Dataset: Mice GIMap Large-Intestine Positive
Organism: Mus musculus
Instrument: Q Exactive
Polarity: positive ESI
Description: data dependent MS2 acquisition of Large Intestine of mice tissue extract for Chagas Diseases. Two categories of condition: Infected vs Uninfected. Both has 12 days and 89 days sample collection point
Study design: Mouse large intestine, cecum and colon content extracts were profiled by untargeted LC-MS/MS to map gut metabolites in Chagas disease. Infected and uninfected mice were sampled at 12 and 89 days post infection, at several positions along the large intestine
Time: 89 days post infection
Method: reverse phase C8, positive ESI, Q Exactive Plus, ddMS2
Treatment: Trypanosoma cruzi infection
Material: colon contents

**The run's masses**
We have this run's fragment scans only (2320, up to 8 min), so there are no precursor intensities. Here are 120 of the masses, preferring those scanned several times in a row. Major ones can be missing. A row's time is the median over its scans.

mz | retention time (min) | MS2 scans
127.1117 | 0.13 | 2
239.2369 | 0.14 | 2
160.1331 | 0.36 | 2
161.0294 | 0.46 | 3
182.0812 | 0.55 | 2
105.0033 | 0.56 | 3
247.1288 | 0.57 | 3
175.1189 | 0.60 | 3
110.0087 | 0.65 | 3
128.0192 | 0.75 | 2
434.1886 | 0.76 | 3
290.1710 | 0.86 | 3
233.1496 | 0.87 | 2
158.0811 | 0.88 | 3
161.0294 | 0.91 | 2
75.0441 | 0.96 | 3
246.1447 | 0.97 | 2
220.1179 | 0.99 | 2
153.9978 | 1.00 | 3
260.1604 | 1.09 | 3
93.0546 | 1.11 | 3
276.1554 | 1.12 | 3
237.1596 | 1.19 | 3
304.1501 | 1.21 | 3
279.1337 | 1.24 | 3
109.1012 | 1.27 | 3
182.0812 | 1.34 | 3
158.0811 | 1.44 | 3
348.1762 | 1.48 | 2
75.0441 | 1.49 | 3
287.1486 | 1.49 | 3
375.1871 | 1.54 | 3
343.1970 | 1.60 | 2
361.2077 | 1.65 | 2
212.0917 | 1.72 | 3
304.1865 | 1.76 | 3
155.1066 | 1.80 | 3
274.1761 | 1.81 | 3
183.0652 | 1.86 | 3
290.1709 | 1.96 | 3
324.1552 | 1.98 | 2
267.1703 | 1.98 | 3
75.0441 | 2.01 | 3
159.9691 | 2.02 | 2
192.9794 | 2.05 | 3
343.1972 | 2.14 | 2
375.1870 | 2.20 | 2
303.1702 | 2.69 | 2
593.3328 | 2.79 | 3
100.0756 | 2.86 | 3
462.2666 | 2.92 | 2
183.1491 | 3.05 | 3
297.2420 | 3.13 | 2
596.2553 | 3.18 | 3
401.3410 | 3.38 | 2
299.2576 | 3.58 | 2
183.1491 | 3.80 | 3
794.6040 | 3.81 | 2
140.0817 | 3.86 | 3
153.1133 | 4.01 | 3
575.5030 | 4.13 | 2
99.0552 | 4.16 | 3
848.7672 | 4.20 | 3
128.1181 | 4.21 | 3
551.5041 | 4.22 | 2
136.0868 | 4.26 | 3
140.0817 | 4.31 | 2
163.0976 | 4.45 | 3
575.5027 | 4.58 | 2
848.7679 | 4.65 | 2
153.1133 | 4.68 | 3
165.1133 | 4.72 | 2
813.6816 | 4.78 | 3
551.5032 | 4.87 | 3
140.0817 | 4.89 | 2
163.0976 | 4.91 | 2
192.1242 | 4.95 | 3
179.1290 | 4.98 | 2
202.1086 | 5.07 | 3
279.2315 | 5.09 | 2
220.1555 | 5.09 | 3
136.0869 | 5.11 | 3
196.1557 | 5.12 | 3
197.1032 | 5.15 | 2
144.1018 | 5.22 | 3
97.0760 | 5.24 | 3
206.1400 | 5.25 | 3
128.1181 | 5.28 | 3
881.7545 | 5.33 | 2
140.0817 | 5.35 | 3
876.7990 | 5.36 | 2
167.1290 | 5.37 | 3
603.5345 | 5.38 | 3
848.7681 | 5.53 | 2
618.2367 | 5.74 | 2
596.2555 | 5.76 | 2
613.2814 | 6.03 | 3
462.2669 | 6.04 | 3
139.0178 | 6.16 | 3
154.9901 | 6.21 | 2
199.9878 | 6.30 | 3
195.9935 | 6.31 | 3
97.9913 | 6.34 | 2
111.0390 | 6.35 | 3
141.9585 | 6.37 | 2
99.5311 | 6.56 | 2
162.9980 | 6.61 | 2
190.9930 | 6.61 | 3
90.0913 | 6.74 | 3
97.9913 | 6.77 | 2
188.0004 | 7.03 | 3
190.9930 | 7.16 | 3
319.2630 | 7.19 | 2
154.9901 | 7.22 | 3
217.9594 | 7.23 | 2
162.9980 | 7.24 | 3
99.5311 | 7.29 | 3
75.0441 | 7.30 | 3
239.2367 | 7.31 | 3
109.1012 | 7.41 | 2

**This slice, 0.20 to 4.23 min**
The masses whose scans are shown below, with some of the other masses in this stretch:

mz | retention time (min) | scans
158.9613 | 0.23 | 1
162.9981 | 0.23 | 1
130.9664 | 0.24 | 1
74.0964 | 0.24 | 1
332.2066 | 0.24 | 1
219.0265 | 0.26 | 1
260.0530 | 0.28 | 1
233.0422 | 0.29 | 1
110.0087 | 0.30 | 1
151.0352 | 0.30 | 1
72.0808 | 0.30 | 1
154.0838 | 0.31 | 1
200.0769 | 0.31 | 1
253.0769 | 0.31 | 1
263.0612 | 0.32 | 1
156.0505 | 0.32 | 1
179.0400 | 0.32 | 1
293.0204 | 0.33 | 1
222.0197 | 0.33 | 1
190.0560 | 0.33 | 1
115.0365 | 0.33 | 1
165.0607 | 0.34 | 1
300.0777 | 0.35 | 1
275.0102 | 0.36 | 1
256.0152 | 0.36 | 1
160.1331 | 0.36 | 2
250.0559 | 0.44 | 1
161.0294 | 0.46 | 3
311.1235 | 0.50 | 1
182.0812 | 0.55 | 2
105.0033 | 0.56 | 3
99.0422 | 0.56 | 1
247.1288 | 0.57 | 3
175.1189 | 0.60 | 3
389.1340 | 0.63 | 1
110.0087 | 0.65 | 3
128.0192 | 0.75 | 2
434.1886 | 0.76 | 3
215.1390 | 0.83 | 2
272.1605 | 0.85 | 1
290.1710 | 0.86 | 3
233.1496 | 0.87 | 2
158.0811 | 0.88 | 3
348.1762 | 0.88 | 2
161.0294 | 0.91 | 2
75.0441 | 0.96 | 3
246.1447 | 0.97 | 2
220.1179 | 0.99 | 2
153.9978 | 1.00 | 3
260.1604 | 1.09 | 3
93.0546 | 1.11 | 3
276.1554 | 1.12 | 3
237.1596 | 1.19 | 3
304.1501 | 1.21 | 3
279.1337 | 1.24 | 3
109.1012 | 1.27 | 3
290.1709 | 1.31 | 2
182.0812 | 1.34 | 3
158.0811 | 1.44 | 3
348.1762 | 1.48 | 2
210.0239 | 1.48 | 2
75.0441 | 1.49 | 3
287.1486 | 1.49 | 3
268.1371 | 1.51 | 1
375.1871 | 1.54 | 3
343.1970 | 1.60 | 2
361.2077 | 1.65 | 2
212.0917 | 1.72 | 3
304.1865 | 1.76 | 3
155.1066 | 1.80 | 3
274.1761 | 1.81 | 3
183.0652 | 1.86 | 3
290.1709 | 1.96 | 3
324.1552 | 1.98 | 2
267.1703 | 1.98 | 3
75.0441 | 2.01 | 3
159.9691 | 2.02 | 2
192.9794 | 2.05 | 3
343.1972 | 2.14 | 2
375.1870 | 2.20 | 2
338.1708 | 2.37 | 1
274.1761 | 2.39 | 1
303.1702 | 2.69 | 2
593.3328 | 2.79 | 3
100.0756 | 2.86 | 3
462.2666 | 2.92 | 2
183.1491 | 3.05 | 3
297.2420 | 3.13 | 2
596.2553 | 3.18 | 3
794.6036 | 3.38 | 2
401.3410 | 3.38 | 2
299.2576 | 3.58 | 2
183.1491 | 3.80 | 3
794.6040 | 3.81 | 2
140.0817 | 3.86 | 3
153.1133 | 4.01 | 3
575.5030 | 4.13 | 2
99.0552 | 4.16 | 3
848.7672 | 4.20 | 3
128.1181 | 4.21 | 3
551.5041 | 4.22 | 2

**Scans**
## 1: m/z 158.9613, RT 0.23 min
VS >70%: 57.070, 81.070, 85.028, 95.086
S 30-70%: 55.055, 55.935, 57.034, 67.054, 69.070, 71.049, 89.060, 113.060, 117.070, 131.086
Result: Likely salt cluster ion. A better scan would help confirm this.

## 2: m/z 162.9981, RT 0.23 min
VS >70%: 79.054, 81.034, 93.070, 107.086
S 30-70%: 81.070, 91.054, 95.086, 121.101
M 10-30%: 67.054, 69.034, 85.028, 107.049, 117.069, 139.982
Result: Likely inorganic or metal-containing ion. A better scan would help confirm this.

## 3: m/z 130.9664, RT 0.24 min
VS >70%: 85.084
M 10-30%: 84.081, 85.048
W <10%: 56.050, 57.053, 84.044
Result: Likely inorganic or metal-containing ion. A better scan would help confirm this.

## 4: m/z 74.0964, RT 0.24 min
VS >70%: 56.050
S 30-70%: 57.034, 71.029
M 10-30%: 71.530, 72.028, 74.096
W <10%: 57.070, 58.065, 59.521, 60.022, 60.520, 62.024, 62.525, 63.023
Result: Ion formula probably C4H12N+. Some main peaks are unassigned, so the spectrum may be mixed.

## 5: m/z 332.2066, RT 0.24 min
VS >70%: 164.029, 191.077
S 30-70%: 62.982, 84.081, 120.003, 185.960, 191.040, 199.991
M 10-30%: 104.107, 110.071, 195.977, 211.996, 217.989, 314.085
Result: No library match. No formula scored well. Low-mass fragments fit 110.071 C5H8N3+, 104.107 C5H14NO+, 84.081 C5H10N+.

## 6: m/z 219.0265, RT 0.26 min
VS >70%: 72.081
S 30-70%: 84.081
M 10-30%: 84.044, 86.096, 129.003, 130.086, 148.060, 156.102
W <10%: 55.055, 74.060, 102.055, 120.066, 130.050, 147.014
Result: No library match. No formula scored well. Low-mass fragments fit 130.050 C5H8NO3+, 102.055 C4H8NO2+, 84.044 C4H6NO+, 74.060 C3H8NO+.

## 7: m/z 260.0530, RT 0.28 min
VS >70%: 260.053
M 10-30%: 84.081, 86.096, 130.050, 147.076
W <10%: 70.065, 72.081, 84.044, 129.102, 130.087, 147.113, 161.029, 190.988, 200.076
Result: Ion formula probably C6H15NO8P+. The call may need more than this one scan.
Annotated peaks:
  m/z 260.053 C6H15NO8P+ (precursor)
  m/z 130.087 C6H12NO2+
  m/z 130.050 C5H8NO3+
  m/z 86.096 C5H12N+
  m/z 84.081 C5H10N+
  m/z 84.044 C4H6NO+
  m/z 72.081 C4H10N+
  m/z 70.065 C4H8N+
Candidates for C6H14NO8P [M+H]+, with the chance of each:
  glycero-3-phosphoserine, NC(COP(=O)(O)OCC(O)CO)C(=O)O: 0.46
  something else: 0.54

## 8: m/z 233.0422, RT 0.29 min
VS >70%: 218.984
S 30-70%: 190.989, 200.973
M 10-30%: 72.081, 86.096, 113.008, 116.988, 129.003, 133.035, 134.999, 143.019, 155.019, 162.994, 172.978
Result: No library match. No formula scored well. Low-mass fragments fit 72.081 C4H10N+.

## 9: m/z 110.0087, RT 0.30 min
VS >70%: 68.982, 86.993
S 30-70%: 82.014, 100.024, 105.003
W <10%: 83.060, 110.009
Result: Probably not a sample metabolite as such: magnesium adduct ion, MgC3H4NO2+.

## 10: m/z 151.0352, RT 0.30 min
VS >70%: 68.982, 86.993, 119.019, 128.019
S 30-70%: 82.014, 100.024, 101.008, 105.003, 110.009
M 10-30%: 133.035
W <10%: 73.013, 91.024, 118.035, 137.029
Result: Probably not a sample metabolite as such: magnesium adduct ion, MgC5H7N2O2+.

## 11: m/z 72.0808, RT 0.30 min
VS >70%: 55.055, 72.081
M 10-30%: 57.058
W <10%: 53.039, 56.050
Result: Composition C4H10N+; not identified further.
Annotated peaks:
  m/z 72.081 C4H10N+ (precursor)
  m/z 56.050 C3H6N+ (CH4 lost)
  m/z 55.055 C4H7+ (NH3 lost)

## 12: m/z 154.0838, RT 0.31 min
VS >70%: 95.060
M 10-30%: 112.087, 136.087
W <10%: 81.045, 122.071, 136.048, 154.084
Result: Ion formula probably C6H13NNaO2+. This ion alone may not settle the call. Some main peaks are unassigned, so the spectrum may be mixed.

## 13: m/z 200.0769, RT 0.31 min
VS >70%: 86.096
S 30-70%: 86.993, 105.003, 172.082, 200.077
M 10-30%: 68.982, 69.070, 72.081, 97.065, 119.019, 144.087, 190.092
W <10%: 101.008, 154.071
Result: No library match. No formula scored well. Neutral losses: CO to 172.082.

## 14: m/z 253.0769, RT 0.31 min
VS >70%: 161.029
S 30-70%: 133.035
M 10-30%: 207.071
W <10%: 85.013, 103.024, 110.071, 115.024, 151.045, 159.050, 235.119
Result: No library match. No formula scored well. Neutral losses: CH2O2 to 207.071. Low-mass fragments fit 110.071 C5H8N3+.

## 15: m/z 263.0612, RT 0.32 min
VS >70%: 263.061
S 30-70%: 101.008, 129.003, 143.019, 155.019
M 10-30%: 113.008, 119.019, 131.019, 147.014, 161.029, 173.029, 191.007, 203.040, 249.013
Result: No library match. No formula scored well. Neutral losses: C2H4O2 to 203.040, C5H8O4 to 131.019, C6H10O5 to 101.008.

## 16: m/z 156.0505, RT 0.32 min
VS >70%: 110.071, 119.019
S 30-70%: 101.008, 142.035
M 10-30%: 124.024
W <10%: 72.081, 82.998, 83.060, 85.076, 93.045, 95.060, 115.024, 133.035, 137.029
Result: Probably not a sample metabolite as such: magnesium adduct ion, MgC5H10NO3+.

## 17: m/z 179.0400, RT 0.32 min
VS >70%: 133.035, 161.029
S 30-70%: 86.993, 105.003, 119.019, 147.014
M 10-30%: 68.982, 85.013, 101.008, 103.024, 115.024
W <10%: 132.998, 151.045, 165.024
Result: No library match. No formula scored well. Neutral losses: H2O to 161.029, CH4O to 147.014, CH2O2 to 133.035, C2H4O2 to 119.019.

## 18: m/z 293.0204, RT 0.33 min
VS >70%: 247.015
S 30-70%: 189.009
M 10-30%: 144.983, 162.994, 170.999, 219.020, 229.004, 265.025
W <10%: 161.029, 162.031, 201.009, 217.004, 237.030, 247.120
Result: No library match. Ranked ion formulas (unconfirmed): C10H10N2NaO5S+ 0.08. Neutral losses: CO to 265.025, CH2O2 to 247.015, CH2O2 + H2O to 229.004, C2H2O3 to 219.020.

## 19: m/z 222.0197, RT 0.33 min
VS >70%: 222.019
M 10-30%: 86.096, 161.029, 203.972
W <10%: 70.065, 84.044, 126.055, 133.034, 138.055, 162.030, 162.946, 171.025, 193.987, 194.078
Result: Ion formula probably C5H13KNO4S+. The call may need more than this one scan.

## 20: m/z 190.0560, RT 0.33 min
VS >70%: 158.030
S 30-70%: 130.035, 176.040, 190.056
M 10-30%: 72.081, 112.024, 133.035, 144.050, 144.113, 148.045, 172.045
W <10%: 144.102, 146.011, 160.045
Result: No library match. No formula scored well. Neutral losses: H2O to 172.045, CH4O to 158.030, C2H2O to 148.045, C2H4O2 to 130.035.

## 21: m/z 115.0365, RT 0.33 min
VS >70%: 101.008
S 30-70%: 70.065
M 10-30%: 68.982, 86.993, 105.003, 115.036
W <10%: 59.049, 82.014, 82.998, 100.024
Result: Probably not a sample metabolite as such: magnesium adduct ion, MgC5H8Na+.

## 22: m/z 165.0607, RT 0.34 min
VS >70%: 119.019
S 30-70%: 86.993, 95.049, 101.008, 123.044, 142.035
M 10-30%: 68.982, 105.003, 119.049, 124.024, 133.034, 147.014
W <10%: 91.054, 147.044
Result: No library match. No formula scored well. Neutral losses: CH4O to 133.034, C2H6O to 119.019. Low-mass fragments fit 91.054 C7H7+.

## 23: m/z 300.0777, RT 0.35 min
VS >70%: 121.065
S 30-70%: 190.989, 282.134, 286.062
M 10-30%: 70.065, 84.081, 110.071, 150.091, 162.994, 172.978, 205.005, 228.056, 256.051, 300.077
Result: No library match. Ranked ion formulas (unconfirmed): C17H15ClNO2+ 0.10. Low-mass fragments fit 121.065 C8H9O+, 110.071 C5H8N3+, 84.081 C5H10N+, 70.065 C4H8N+.

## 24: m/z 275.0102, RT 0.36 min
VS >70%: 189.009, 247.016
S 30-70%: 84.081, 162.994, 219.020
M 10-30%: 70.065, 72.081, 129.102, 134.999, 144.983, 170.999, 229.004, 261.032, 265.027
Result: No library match. Ranked ion formulas (unconfirmed): C7H12KN2O5S+ 0.44. Neutral losses: CO to 247.016, CH2O2 to 229.004, C3H2O3 to 189.009. Low-mass fragments fit 72.081 C4H10N+, 70.065 C4H8N+.

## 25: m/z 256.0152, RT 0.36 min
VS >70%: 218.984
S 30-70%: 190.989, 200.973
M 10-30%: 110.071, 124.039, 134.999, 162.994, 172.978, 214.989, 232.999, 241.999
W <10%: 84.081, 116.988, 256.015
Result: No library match. No formula scored well.

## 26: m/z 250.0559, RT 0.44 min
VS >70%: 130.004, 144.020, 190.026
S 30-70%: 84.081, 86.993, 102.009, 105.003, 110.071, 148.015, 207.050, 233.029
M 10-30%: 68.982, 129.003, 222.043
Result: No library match. No formula scored well. Neutral losses: NH3 to 233.029, HNCO to 207.050.

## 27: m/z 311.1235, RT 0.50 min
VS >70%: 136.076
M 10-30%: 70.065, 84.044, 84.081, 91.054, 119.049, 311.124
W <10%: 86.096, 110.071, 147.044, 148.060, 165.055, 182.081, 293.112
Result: [M+H]+ of C14H18N2O6; probably tyrosylglutamic acid, NC(Cc1ccc(O)cc1)C(=O)NC(CCC(=O)O)C(=O)O or a near isomer. Likely class: Carboxylic acids and derivatives.
Annotated peaks:
  m/z 311.124 C14H19N2O6+ (precursor)
  m/z 182.081 C9H12NO3+
  m/z 165.055 C9H9O3+
  m/z 148.060 C5H10NO4+
  m/z 147.044 C9H7O2+
  m/z 136.076 C8H10NO+
  m/z 119.049 C8H7O+
  m/z 91.054 C7H7+
  m/z 86.096 C5H12N+
  m/z 84.081 C5H10N+
  m/z 84.044 C4H6NO+
  m/z 70.065 C4H8N+

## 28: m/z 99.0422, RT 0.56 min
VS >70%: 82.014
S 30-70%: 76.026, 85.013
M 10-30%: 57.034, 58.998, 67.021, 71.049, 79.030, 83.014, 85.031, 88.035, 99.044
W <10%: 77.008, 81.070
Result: Ion formula probably C5H7O2+. Some main peaks are unassigned, so the spectrum may be mixed.

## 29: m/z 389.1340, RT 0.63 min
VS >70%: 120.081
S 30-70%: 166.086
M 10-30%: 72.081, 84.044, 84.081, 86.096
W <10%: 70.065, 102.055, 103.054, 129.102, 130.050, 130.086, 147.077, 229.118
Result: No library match. Ranked ion formulas (unconfirmed): C19H21N2O7+ 0.74. Top candidate: [M+H]+ of C19H20N2O7. If C19H21N2O7+: fragments: 166.086 C9H12NO2+, 147.077 C5H11N2O3+, 130.086 C6H12NO2+, 130.050 C5H8NO3+, 129.102 C6H13N2O+, 120.081 C8H10N+, 103.054 C8H7+, 102.055 C4H8NO2+, 86.096 C5H12N+, 84.081 C5H10N+, 84.044 C4H6NO+, 72.081 C4H10N+, 70.065 C4H8N+.

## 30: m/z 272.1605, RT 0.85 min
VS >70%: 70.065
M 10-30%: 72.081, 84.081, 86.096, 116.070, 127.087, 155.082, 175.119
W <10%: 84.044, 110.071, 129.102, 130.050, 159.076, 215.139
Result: C12H22N3O4+; most likely C12H21N3O4 as [M+H]+. No structure assigned. Likely class: Polypeptides.
Annotated peaks:
  m/z 215.139 C10H19N2O3+ (C2H3NO lost)
  m/z 159.076 C6H11N2O3+
  m/z 155.082 C7H11N2O2+
  m/z 130.050 C5H8NO3+
  m/z 129.102 C6H13N2O+
  m/z 127.087 C6H11N2O+
  m/z 116.070 C5H10NO2+
  m/z 110.071 C5H8N3+
  m/z 86.096 C5H12N+
  m/z 84.081 C5H10N+
  m/z 84.044 C4H6NO+
  m/z 72.081 C4H10N+
  m/z 70.065 C4H8N+

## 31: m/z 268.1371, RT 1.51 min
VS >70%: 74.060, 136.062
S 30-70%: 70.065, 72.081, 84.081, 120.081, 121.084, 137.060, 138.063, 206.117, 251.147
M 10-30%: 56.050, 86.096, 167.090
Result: Composition C13H19N2O4+; not identified further. Likely class: Carboxylic acids and derivatives. The selected precursor is its M+1 isotope peak.

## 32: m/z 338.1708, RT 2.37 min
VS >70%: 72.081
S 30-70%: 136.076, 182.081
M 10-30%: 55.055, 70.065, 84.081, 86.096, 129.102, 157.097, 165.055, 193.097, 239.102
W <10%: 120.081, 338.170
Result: C16H24N3O5+; most likely C16H23N3O5 as [M+H]+. No structure assigned.
Annotated peaks:
  m/z 338.170 C16H24N3O5+ (precursor)
  m/z 239.102 C11H15N2O4+ (C5H9NO lost)
  m/z 193.097 C10H13N2O2+
  m/z 182.081 C9H12NO3+
  m/z 165.055 C9H9O3+
  m/z 157.097 C7H13N2O2+
  m/z 136.076 C8H10NO+
  m/z 129.102 C6H13N2O+
  m/z 120.081 C8H10N+
  m/z 86.096 C5H12N+
  m/z 84.081 C5H10N+
  m/z 72.081 C4H10N+
  m/z 70.065 C4H8N+
  m/z 55.055 C4H7+
Candidates for C16H23N3O5 [M+H]+, with the chance of each:
  Val-Gly-Tyr, CC(C)C(N)C(=O)NCC(=O)NC(Cc1ccc(O)cc1)C(=O)O: 0.47
  Gly-Val-Tyr, CC(C)C(NC(=O)CN)C(=O)NC(Cc1ccc(O)cc1)C(=O)O: 0.07
  something else: 0.46

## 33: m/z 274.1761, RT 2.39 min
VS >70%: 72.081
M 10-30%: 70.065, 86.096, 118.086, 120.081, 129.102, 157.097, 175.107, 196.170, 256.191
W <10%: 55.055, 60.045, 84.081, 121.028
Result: C12H24N3O4+; most likely C12H23N3O4 as [M+H]+. No structure assigned.
Annotated peaks:
  m/z 175.107 C7H15N2O3+ (C5H9NO lost)
  m/z 157.097 C7H13N2O2+
  m/z 129.102 C6H13N2O+
  m/z 121.028 C7H5O2+
  m/z 120.081 C8H10N+
  m/z 118.086 C5H12NO2+
  m/z 86.096 C5H12N+
  m/z 84.081 C5H10N+
  m/z 72.081 C4H10N+
  m/z 70.065 C4H8N+
  m/z 60.045 C2H6NO+
  m/z 55.055 C4H7+

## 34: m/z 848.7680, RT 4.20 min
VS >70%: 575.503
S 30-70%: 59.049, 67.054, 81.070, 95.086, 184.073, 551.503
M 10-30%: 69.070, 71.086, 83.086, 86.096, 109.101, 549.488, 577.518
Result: Formula only (level 4): ion C53H102NO6+; adduct uncertain.
Annotated peaks:
  m/z 577.518 C37H69O4+
  m/z 575.503 C37H67O4+
  m/z 551.503 C35H67O4+
  m/z 549.488 C35H65O4+
  m/z 109.101 C8H13+
  m/z 95.086 C7H11+
  m/z 86.096 C5H12N+
  m/z 83.086 C6H11+
  m/z 81.070 C6H9+
  m/z 71.086 C5H11+
  m/z 69.070 C5H9+
  m/z 67.054 C5H7+
  m/z 59.049 C3H7O+

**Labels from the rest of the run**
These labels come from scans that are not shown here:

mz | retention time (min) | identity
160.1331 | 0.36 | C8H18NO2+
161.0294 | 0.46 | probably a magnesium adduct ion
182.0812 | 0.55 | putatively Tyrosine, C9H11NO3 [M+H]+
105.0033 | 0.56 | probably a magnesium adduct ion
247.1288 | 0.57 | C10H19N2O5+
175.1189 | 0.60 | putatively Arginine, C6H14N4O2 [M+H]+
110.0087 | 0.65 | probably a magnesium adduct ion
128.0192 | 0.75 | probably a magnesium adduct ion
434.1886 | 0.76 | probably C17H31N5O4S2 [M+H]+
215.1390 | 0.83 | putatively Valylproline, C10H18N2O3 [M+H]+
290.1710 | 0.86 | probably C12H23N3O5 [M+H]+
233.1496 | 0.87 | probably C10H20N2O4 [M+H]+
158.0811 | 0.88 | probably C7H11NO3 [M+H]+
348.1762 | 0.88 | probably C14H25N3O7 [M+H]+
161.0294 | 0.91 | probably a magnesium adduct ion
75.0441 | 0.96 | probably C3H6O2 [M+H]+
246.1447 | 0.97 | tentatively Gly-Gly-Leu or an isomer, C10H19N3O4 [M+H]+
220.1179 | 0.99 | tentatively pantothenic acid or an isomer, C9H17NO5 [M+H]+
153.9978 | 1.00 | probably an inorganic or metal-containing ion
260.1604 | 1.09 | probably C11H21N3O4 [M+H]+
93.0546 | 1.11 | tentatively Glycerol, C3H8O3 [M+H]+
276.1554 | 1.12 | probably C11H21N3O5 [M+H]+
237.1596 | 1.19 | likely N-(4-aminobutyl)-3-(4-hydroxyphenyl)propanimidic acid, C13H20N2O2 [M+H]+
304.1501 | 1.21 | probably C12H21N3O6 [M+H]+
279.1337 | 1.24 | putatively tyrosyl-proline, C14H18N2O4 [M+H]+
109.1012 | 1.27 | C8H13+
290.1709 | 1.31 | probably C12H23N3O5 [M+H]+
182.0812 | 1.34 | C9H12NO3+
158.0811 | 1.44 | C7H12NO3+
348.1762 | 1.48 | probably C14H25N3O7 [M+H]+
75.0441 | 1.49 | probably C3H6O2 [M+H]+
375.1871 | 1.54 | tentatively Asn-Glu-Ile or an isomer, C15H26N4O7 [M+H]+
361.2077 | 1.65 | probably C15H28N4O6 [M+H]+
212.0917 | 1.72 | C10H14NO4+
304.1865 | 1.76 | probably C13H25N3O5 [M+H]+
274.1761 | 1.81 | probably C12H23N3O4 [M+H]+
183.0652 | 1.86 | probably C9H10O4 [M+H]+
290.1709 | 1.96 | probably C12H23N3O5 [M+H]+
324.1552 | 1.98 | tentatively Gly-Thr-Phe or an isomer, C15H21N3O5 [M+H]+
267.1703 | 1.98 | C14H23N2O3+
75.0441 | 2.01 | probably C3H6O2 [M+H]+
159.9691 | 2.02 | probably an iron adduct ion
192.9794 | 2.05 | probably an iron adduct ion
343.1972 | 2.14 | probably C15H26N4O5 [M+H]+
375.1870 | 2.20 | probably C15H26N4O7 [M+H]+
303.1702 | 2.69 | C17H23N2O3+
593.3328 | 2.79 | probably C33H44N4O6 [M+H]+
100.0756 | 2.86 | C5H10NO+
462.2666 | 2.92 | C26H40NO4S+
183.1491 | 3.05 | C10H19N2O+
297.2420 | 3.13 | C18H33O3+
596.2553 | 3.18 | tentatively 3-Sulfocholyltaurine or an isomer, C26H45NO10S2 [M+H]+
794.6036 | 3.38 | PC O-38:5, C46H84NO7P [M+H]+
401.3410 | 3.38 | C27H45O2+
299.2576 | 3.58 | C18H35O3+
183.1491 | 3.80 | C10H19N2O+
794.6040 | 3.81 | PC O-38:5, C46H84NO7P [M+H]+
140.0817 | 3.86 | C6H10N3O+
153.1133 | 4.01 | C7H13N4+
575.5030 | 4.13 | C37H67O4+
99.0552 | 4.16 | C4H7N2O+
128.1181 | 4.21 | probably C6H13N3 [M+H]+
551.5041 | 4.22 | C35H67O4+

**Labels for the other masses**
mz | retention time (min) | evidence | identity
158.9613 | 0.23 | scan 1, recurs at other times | probably a salt cluster ion (perhaps background, or a peak's tail)
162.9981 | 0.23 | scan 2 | probably an inorganic or metal-containing ion
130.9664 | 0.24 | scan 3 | probably an inorganic or metal-containing ion
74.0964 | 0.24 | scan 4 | tentatively C4H12N+ (the spectrum may be mixed)
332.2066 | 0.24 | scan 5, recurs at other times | no label (perhaps background, or a peak's tail)
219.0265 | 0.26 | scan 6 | no label
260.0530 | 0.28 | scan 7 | tentatively C6H15NO8P+
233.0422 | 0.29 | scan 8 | no label
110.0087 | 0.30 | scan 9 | probably a magnesium adduct ion
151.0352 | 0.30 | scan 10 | probably a magnesium adduct ion
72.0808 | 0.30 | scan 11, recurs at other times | C4H10N+ (perhaps background, or a peak's tail)
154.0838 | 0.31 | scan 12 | tentatively C6H13NNaO2+ (the spectrum may be mixed)
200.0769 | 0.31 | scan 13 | no label
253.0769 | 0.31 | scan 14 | no label
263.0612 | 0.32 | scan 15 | no label
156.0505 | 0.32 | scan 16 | probably a magnesium adduct ion
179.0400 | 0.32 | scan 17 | no label
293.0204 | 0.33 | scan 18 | no label
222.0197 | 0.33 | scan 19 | tentatively C5H13KNO4S+
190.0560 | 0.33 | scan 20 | no label
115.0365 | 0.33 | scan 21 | probably a magnesium adduct ion
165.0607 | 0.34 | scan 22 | no label
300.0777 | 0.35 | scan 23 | no label
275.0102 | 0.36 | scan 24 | no label
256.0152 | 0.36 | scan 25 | no label
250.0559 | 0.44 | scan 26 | no label
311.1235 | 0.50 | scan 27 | likely tyrosylglutamic acid or an isomer, C14H18N2O6 [M+H]+
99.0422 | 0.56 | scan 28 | tentatively C5H7O2+ (the spectrum may be mixed)
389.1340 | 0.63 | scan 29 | no label
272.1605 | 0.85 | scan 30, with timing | probably [M+H-H2O]+ of the molecule that gives 290.1710 (C12H23N3O5)
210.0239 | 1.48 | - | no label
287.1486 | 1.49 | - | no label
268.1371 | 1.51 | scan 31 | perhaps an isotope peak of C13H19N2O4+
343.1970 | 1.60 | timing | probably [M+H-H2O]+ of the molecule that gives 361.2077 (C15H28N4O6)
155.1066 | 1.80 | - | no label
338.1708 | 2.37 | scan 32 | probably C16H23N3O5 [M+H]+
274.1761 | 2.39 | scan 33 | probably C12H23N3O4 [M+H]+
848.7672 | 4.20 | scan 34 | C53H102NO6+

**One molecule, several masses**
- At 0.86 min, 2 masses probably come from one molecule, C12H23N3O5: 290.1710 [M+H]+ and 272.1605 [M+H-H2O]+.
- At 1.65 min, 2 masses probably come from one molecule, C15H28N4O6: 361.2077 [M+H]+ and 343.1970 [M+H-H2O]+.